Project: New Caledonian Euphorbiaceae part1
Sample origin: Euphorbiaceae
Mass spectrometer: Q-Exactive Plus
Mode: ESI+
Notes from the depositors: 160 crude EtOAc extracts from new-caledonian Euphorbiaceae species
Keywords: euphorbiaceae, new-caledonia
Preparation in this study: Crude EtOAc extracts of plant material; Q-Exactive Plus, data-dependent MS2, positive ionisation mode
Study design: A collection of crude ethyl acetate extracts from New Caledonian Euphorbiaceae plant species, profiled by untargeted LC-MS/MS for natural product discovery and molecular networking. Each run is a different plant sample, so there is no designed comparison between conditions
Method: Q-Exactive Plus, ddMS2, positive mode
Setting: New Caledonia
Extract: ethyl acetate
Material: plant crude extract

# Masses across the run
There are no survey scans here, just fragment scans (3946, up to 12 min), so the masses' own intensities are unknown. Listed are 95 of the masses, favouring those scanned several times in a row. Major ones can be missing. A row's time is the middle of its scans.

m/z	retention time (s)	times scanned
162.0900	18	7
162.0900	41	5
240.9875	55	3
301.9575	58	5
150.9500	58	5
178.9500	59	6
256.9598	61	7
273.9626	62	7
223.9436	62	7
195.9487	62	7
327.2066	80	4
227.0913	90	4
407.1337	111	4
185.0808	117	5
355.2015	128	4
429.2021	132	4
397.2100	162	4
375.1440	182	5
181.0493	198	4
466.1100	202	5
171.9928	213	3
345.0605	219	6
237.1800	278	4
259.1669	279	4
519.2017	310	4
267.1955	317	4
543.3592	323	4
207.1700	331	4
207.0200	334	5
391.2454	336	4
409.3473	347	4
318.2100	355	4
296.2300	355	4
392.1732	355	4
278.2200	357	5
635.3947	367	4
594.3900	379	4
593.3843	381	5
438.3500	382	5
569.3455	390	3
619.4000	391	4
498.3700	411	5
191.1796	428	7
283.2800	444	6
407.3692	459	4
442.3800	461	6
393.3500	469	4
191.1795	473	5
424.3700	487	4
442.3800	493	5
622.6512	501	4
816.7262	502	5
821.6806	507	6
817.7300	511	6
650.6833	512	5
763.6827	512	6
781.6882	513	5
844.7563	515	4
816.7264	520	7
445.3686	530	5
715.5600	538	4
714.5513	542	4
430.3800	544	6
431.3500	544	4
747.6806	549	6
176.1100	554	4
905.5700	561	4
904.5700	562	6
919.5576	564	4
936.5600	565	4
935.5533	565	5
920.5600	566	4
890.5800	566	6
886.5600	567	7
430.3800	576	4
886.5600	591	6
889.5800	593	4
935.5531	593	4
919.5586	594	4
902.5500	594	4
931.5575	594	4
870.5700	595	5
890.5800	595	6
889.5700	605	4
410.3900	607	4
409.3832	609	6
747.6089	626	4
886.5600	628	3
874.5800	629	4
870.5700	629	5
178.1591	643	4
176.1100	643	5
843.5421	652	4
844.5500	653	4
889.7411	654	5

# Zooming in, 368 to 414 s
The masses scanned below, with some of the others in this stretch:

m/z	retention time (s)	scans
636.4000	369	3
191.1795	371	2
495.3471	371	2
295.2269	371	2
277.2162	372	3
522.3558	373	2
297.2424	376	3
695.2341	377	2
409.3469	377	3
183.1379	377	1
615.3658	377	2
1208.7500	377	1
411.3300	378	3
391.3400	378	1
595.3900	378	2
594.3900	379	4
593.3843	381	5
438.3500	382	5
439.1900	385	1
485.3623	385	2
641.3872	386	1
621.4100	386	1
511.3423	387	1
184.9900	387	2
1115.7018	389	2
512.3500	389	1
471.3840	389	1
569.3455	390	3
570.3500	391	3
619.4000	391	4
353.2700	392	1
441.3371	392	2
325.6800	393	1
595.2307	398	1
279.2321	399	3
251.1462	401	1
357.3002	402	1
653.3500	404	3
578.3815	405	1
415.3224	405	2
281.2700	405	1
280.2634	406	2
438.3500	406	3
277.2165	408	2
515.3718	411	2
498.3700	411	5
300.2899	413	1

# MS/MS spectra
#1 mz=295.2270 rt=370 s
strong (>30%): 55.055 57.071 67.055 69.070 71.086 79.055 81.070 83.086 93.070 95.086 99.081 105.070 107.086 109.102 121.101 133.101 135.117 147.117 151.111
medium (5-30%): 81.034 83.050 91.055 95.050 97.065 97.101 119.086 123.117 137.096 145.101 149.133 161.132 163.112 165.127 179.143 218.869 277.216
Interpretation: [M+H]+ of FA 18:3;O, C18H30O3; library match, given at the level the spectrum supports.
Assigned peaks: 55.055 C4H7+; 57.071 C4H9+; 67.055 C5H7+; 69.070 C5H9+; 71.086 C5H11+; 79.055 C6H7+; 81.034 C5H5O+; 81.070 C6H9+; 83.050 C5H7O+; 83.086 C6H11+; 91.055 C7H7+; 93.070 C7H9+; 95.050 C6H7O+; 95.086 C7H11+; 97.065 C6H9O+; 97.101 C7H13+; 99.081 C6H11O+; 105.070 C8H9+; 107.086 C8H11+; 109.102 C8H13+; 119.086 C9H11+; 123.117 C9H15+; 133.101 C10H13+; 135.117 C10H15+; 137.096 C9H13O+; 145.101 C11H13+; 147.117 C11H15+; 149.133 C11H17+; 151.111 C10H15O+; 161.132 C12H17+; 163.112 C11H15O+; 165.127 C11H17O+; 179.143 C12H19O+; 277.216 C18H29O2+ loss of H2O

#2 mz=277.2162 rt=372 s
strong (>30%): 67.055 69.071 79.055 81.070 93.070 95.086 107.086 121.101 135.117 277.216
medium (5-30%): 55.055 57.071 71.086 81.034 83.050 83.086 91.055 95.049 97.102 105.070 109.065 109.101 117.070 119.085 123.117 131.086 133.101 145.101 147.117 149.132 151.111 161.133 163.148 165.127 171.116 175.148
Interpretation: FA 18:4, C18H28O2, [M+H]+ (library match). Double-bond position and branching are not determined.
Assigned peaks: 55.055 C4H7+; 57.071 C4H9+; 67.055 C5H7+; 69.071 C5H9+; 71.086 C5H11+; 79.055 C6H7+; 81.034 C5H5O+; 81.070 C6H9+; 83.050 C5H7O+; 83.086 C6H11+; 91.055 C7H7+; 93.070 C7H9+; 95.049 C6H7O+; 95.086 C7H11+; 97.102 C7H13+; 105.070 C8H9+; 107.086 C8H11+; 109.065 C7H9O+; 109.101 C8H13+; 117.070 C9H9+; 119.085 C9H11+; 123.117 C9H15+; 131.086 C10H11+; 133.101 C10H13+; 135.117 C10H15+; 145.101 C11H13+; 147.117 C11H15+; 149.132 C11H17+; 151.111 C10H15O+; 161.133 C12H17+; 163.148 C12H19+; 165.127 C11H17O+; 175.148 C13H19+; 277.216 C18H29O2+ precursor

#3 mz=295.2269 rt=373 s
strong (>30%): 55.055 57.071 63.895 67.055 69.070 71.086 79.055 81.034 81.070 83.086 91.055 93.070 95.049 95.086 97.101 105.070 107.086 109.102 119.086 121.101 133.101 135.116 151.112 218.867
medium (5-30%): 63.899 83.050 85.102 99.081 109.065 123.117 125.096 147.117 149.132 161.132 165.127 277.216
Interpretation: Lipid FA 18:3;O (C18H30O3, [M+H]+), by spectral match.
Assigned peaks: 55.055 C4H7+; 57.071 C4H9+; 67.055 C5H7+; 69.070 C5H9+; 71.086 C5H11+; 79.055 C6H7+; 81.034 C5H5O+; 81.070 C6H9+; 83.050 C5H7O+; 83.086 C6H11+; 85.102 C6H13+; 91.055 C7H7+; 93.070 C7H9+; 95.049 C6H7O+; 95.086 C7H11+; 97.101 C7H13+; 99.081 C6H11O+; 105.070 C8H9+; 107.086 C8H11+; 109.102 C8H13+; 119.086 C9H11+; 123.117 C9H15+; 125.096 C8H13O+; 133.101 C10H13+; 135.116 C10H15+; 147.117 C11H15+; 149.132 C11H17+; 151.112 C10H15O+; 161.132 C12H17+; 165.127 C11H17O+; 277.216 C18H29O2+ loss of H2O

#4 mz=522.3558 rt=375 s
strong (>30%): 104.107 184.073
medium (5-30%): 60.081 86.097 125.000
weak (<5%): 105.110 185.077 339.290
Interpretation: Level 3: LPC 18:1 | C26H52NO7P | [M+H]+. The chain is known only by its carbons and double bonds.
Assigned peaks: 60.081 C3H10N+; 86.097 C5H12N+; 104.107 C5H14NO+; 125.000 C2H6O4P+; 184.073 C5H15NO4P+

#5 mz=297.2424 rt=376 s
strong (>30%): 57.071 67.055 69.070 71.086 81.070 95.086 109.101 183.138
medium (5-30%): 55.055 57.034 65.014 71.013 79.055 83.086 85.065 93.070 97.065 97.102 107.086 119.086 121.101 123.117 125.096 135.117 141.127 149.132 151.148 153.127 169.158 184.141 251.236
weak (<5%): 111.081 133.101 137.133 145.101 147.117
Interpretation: Formula C18H32O3 ([M+H]+), rings plus double bonds: 3. No structure assigned.
Assigned peaks: 55.055 C4H7+; 57.034 C3H5O+; 57.071 C4H9+; 67.055 C5H7+; 69.070 C5H9+; 71.013 C3H3O2+; 71.086 C5H11+; 79.055 C6H7+; 81.070 C6H9+; 83.086 C6H11+; 85.065 C5H9O+; 93.070 C7H9+; 95.086 C7H11+; 97.065 C6H9O+; 97.102 C7H13+; 107.086 C8H11+; 109.101 C8H13+; 111.081 C7H11O+; 119.086 C9H11+; 123.117 C9H15+; 125.096 C8H13O+; 135.117 C10H15+; 137.133 C10H17+; 141.127 C9H17O+; 145.101 C11H13+; 147.117 C11H15+; 149.132 C11H17+; 151.148 C11H19+; 153.127 C10H17O+; 169.158 C11H21O+; 183.138 C11H19O2+

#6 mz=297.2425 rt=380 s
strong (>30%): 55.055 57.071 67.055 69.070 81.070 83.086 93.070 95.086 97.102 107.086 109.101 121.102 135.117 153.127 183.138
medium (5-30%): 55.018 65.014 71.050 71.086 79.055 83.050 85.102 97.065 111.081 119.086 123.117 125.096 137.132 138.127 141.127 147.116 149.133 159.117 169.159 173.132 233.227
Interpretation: FA 18:2;O, C18H32O3, [M+H]+ (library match). Only the carbons, unsaturation and extra oxygens of the chain are known.
Assigned peaks: 55.018 C3H3O+; 55.055 C4H7+; 57.071 C4H9+; 67.055 C5H7+; 69.070 C5H9+; 71.050 C4H7O+; 71.086 C5H11+; 79.055 C6H7+; 81.070 C6H9+; 83.050 C5H7O+; 83.086 C6H11+; 85.102 C6H13+; 93.070 C7H9+; 95.086 C7H11+; 97.065 C6H9O+; 97.102 C7H13+; 107.086 C8H11+; 109.101 C8H13+; 111.081 C7H11O+; 119.086 C9H11+; 123.117 C9H15+; 125.096 C8H13O+; 135.117 C10H15+; 137.132 C10H17+; 147.116 C11H15+; 149.133 C11H17+; 153.127 C10H17O+; 159.117 C12H15+

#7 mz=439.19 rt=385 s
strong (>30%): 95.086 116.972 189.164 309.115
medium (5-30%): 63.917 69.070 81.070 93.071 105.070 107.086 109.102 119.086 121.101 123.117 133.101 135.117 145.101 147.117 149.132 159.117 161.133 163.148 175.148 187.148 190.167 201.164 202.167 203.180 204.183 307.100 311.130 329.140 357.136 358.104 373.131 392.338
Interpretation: Low-mass fragments fit 163.148 C12H19+, 161.133 C12H17+, 159.117 C12H15+, 149.132 C11H17+, 147.117 C11H15+, 145.101 C11H13+, 135.117 C10H15+, 133.101 C10H13+, 123.117 C9H15+, 119.086 C9H11+, 109.102 C8H13+, 107.086 C8H11+, 105.070 C8H9+, 95.086 C7H11+, 81.070 C6H9+, 69.070 C5H9+.

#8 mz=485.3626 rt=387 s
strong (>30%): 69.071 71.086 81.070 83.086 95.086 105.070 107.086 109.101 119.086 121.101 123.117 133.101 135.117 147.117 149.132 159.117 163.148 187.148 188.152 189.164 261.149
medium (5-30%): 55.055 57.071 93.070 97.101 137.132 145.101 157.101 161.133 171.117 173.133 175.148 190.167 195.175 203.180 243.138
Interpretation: Level 3: C31H48O4 | [M+H]+ | COC(=O)C1(C)CCC2(C)CCC3(C)C(=C2C1)CC(=O)C1C2(C)CCC(O)C(C)(C)C2CCC13C or isomer Ambiguous: Methyl glycyrrhetinate (COC(=O)C1(C)CCC2(C)CCC3(C)C(=CC(=O)C4C5(C)CCC(O)C(C)(C)C5CCC43C)C2C1) fits too.
Assigned peaks: 69.071 C5H9+; 81.070 C6H9+; 83.086 C6H11+; 93.070 C7H9+; 95.086 C7H11+; 105.070 C8H9+; 107.086 C8H11+; 109.101 C8H13+; 119.086 C9H11+; 123.117 C9H15+; 133.101 C10H13+; 135.117 C10H15+; 145.101 C11H13+; 147.117 C11H15+; 149.132 C11H17+; 157.101 C12H13+; 159.117 C12H15+; 161.133 C12H17+; 171.117 C13H15+; 173.133 C13H17+; 175.148 C13H19+; 187.148 C14H19+; 189.164 C14H21+

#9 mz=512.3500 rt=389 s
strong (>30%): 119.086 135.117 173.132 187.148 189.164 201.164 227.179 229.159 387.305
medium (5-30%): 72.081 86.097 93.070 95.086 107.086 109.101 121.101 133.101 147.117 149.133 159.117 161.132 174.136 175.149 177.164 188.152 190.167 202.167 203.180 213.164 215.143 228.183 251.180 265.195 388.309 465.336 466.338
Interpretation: Low-mass fragments fit 173.132 C13H17+, 161.132 C12H17+, 159.117 C12H15+, 149.133 C11H17+, 147.117 C11H15+, 135.117 C10H15+, 133.101 C10H13+, 119.086 C9H11+, 109.101 C8H13+, 107.086 C8H11+, 95.086 C7H11+, 93.070 C7H9+, 86.097 C5H12N+, 72.081 C4H10N+. Possible markers: 86.097 (leucine or isoleucine immonium).

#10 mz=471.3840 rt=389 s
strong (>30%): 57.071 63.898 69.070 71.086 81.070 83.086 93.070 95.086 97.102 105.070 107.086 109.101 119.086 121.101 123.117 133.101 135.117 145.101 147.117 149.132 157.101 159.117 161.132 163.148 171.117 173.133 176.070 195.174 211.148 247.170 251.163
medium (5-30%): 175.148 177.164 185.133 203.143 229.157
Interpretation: Low-mass fragments fit 173.133 C13H17+, 171.117 C13H15+, 161.132 C12H17+, 159.117 C12H15+, 157.101 C12H13+, 149.132 C11H17+, 147.117 C11H15+, 145.101 C11H13+, 135.117 C10H15+, 133.101 C10H13+, 123.117 C9H15+, 119.086 C9H11+, 109.101 C8H13+, 107.086 C8H11+, 105.070 C8H9+, 97.102 C7H13+, 95.086 C7H11+, 93.070 C7H9+, 83.086 C6H11+, 81.070 C6H9+, 71.086 C5H11+, 69.070 C5H9+.

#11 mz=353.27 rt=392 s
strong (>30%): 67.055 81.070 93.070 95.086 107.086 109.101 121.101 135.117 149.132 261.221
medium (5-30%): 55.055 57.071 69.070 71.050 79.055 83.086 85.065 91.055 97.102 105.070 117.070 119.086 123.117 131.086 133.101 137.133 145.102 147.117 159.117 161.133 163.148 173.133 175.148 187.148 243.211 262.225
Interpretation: MG 18:3, C21H36O4, [M+H]+ (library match). Double-bond position and branching are not determined.
Assigned peaks: 55.055 C4H7+; 57.071 C4H9+; 67.055 C5H7+; 69.070 C5H9+; 71.050 C4H7O+; 79.055 C6H7+; 81.070 C6H9+; 83.086 C6H11+; 85.065 C5H9O+; 91.055 C7H7+; 93.070 C7H9+; 95.086 C7H11+; 97.102 C7H13+; 105.070 C8H9+; 107.086 C8H11+; 109.101 C8H13+; 117.070 C9H9+; 119.086 C9H11+; 123.117 C9H15+; 131.086 C10H11+; 133.101 C10H13+; 135.117 C10H15+; 137.133 C10H17+; 145.102 C11H13+; 147.117 C11H15+; 149.132 C11H17+; 159.117 C12H15+; 161.133 C12H17+; 163.148 C12H19+; 173.133 C13H17+; 175.148 C13H19+; 187.148 C14H19+; 243.211 C18H27+; 261.221 C18H29O+ loss of C3H8O3

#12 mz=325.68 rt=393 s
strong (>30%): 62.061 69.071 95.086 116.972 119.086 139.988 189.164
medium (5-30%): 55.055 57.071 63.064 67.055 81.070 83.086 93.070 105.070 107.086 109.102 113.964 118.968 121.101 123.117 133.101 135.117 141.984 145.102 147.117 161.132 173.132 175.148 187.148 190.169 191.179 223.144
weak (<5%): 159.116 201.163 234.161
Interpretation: Low-mass fragments fit 123.117 C9H15+, 119.086 C9H11+, 109.102 C8H13+, 107.086 C8H11+, 105.070 C8H9+, 95.086 C7H11+, 93.070 C7H9+, 83.086 C6H11+, 81.070 C6H9+, 69.071 C5H9+, 67.055 C5H7+.

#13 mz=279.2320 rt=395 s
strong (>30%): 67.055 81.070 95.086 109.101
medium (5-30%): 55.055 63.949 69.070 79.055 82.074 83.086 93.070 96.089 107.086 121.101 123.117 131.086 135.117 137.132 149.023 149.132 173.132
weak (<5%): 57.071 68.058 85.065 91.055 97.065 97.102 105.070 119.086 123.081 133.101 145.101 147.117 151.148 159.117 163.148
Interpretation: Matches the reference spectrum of FA 18:2;O: C18H32O3, ion [M+H-H2O]+. The places of the oxygens and of any double bond are not determined.
Assigned peaks: 55.055 C4H7+; 57.071 C4H9+; 67.055 C5H7+; 69.070 C5H9+; 79.055 C6H7+; 81.070 C6H9+; 83.086 C6H11+; 85.065 C5H9O+; 91.055 C7H7+; 93.070 C7H9+; 95.086 C7H11+; 97.065 C6H9O+; 97.102 C7H13+; 105.070 C8H9+; 107.086 C8H11+; 109.101 C8H13+; 119.086 C9H11+; 123.081 C8H11O+; 123.117 C9H15+; 131.086 C10H11+; 133.101 C10H13+; 135.117 C10H15+; 137.132 C10H17+; 145.101 C11H13+; 147.117 C11H15+; 149.132 C11H17+; 151.148 C11H19+; 163.148 C12H19+

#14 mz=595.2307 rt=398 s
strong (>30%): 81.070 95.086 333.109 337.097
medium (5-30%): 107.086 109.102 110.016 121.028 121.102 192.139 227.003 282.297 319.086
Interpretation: Low-mass fragments fit 109.102 C8H13+, 95.086 C7H11+, 81.070 C6H9+.

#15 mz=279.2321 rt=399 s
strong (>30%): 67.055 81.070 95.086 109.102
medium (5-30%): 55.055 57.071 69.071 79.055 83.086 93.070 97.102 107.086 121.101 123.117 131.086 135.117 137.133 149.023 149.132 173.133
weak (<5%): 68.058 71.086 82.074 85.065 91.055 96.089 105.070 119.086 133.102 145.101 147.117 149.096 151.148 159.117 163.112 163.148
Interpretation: [M+H-H2O]+ of FA 18:2;O, C18H32O3; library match, given at the level the spectrum supports.
Assigned peaks: 55.055 C4H7+; 57.071 C4H9+; 67.055 C5H7+; 69.071 C5H9+; 71.086 C5H11+; 79.055 C6H7+; 81.070 C6H9+; 83.086 C6H11+; 85.065 C5H9O+; 91.055 C7H7+; 93.070 C7H9+; 95.086 C7H11+; 97.102 C7H13+; 105.070 C8H9+; 107.086 C8H11+; 109.102 C8H13+; 119.086 C9H11+; 123.117 C9H15+; 131.086 C10H11+; 133.102 C10H13+; 135.117 C10H15+; 137.133 C10H17+; 145.101 C11H13+; 147.117 C11H15+; 149.096 C10H13O+; 149.132 C11H17+; 151.148 C11H19+; 163.112 C11H15O+; 163.148 C12H19+

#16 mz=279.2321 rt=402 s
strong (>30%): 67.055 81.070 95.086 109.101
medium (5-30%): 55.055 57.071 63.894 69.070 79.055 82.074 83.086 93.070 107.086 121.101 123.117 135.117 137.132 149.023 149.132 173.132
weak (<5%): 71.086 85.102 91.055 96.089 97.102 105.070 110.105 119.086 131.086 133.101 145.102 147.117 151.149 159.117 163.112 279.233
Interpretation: [M+H-H2O]+ of FA 18:2;O, C18H32O3; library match, given at the level the spectrum supports. Only the carbons, unsaturation and extra oxygens of the chain are known.
Assigned peaks: 55.055 C4H7+; 57.071 C4H9+; 67.055 C5H7+; 69.070 C5H9+; 71.086 C5H11+; 79.055 C6H7+; 81.070 C6H9+; 83.086 C6H11+; 85.102 C6H13+; 91.055 C7H7+; 93.070 C7H9+; 95.086 C7H11+; 97.102 C7H13+; 105.070 C8H9+; 107.086 C8H11+; 109.101 C8H13+; 119.086 C9H11+; 123.117 C9H15+; 131.086 C10H11+; 133.101 C10H13+; 135.117 C10H15+; 137.132 C10H17+; 145.102 C11H13+; 147.117 C11H15+; 149.132 C11H17+; 151.149 C11H19+; 163.112 C11H15O+; 279.233 C18H31O2+ precursor

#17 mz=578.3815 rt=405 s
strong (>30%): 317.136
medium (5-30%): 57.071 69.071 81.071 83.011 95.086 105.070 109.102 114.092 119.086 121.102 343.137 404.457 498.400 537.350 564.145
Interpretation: Low-mass fragments fit 119.086 C9H11+, 114.092 C6H12NO+, 109.102 C8H13+, 105.070 C8H9+, 95.086 C7H11+, 81.071 C6H9+, 69.071 C5H9+.

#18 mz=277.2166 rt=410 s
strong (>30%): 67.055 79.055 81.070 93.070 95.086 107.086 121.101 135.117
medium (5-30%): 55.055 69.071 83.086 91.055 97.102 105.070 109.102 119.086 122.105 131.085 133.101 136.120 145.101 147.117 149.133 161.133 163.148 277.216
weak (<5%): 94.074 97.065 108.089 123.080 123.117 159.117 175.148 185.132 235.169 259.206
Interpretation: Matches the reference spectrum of FA 18:3;O: C18H30O3, ion [M+H-H2O]+.
Assigned peaks: 55.055 C4H7+; 67.055 C5H7+; 69.071 C5H9+; 79.055 C6H7+; 81.070 C6H9+; 83.086 C6H11+; 91.055 C7H7+; 93.070 C7H9+; 95.086 C7H11+; 97.065 C6H9O+; 97.102 C7H13+; 105.070 C8H9+; 107.086 C8H11+; 109.102 C8H13+; 119.086 C9H11+; 123.080 C8H11O+; 123.117 C9H15+; 131.085 C10H11+; 133.101 C10H13+; 135.117 C10H15+; 145.101 C11H13+; 147.117 C11H15+; 149.133 C11H17+; 159.117 C12H15+; 161.133 C12H17+; 163.148 C12H19+; 235.169 C15H23O2+ loss of C3H6; 277.216 C18H29O2+ precursor

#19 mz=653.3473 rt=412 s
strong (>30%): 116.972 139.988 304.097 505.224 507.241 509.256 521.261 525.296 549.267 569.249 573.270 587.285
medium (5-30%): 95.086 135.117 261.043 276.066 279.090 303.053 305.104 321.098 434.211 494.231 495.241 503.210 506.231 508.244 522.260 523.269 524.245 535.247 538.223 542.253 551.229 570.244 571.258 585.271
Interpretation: Low-mass fragments fit 135.117 C10H15+, 95.086 C7H11+.

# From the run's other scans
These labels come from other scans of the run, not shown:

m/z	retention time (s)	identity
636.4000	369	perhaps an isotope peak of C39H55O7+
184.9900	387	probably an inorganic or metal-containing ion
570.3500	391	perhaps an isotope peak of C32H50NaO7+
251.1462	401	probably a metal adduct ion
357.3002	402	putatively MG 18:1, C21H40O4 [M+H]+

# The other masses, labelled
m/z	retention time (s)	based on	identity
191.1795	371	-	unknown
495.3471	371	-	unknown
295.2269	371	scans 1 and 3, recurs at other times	putatively FA 18:3;O, C18H30O3 [M+H]+ (perhaps background, or a peak's tail)
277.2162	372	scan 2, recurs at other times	putatively FA 18:4, C18H28O2 [M+H]+ (perhaps background, or a peak's tail)
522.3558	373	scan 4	LPC 18:1, C26H52NO7P [M+H]+
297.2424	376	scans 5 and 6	putatively FA 18:2;O, C18H32O3 [M+H]+
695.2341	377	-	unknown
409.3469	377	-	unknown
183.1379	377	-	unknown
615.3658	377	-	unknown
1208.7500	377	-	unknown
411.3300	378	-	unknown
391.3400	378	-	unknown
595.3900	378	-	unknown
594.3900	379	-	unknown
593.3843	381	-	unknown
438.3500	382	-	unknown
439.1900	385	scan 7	unknown
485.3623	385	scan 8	tentatively COC(=O)C1(C)CCC2(C)CCC3(C)C(=C2C1)CC(=O)C1C2(C)CCC(O)C(C)(C)C2CCC13C or an isomer, C31H48O4 [M+H]+
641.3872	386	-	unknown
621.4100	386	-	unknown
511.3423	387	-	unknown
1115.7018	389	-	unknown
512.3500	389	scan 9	unknown
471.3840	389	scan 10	unknown
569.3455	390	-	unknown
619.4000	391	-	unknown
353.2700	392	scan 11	putatively MG 18:3, C21H36O4 [M+H]+
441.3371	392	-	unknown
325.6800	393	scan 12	unknown
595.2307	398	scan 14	unknown
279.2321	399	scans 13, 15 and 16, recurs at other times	putatively FA 18:2;O, C18H32O3 [M+H-H2O]+ (perhaps background, or a peak's tail)
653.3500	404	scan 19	unknown
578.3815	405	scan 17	unknown
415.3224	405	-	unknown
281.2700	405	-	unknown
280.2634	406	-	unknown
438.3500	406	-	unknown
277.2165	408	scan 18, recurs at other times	putatively FA 18:3;O, C18H30O3 [M+H-H2O]+ (perhaps background, or a peak's tail)
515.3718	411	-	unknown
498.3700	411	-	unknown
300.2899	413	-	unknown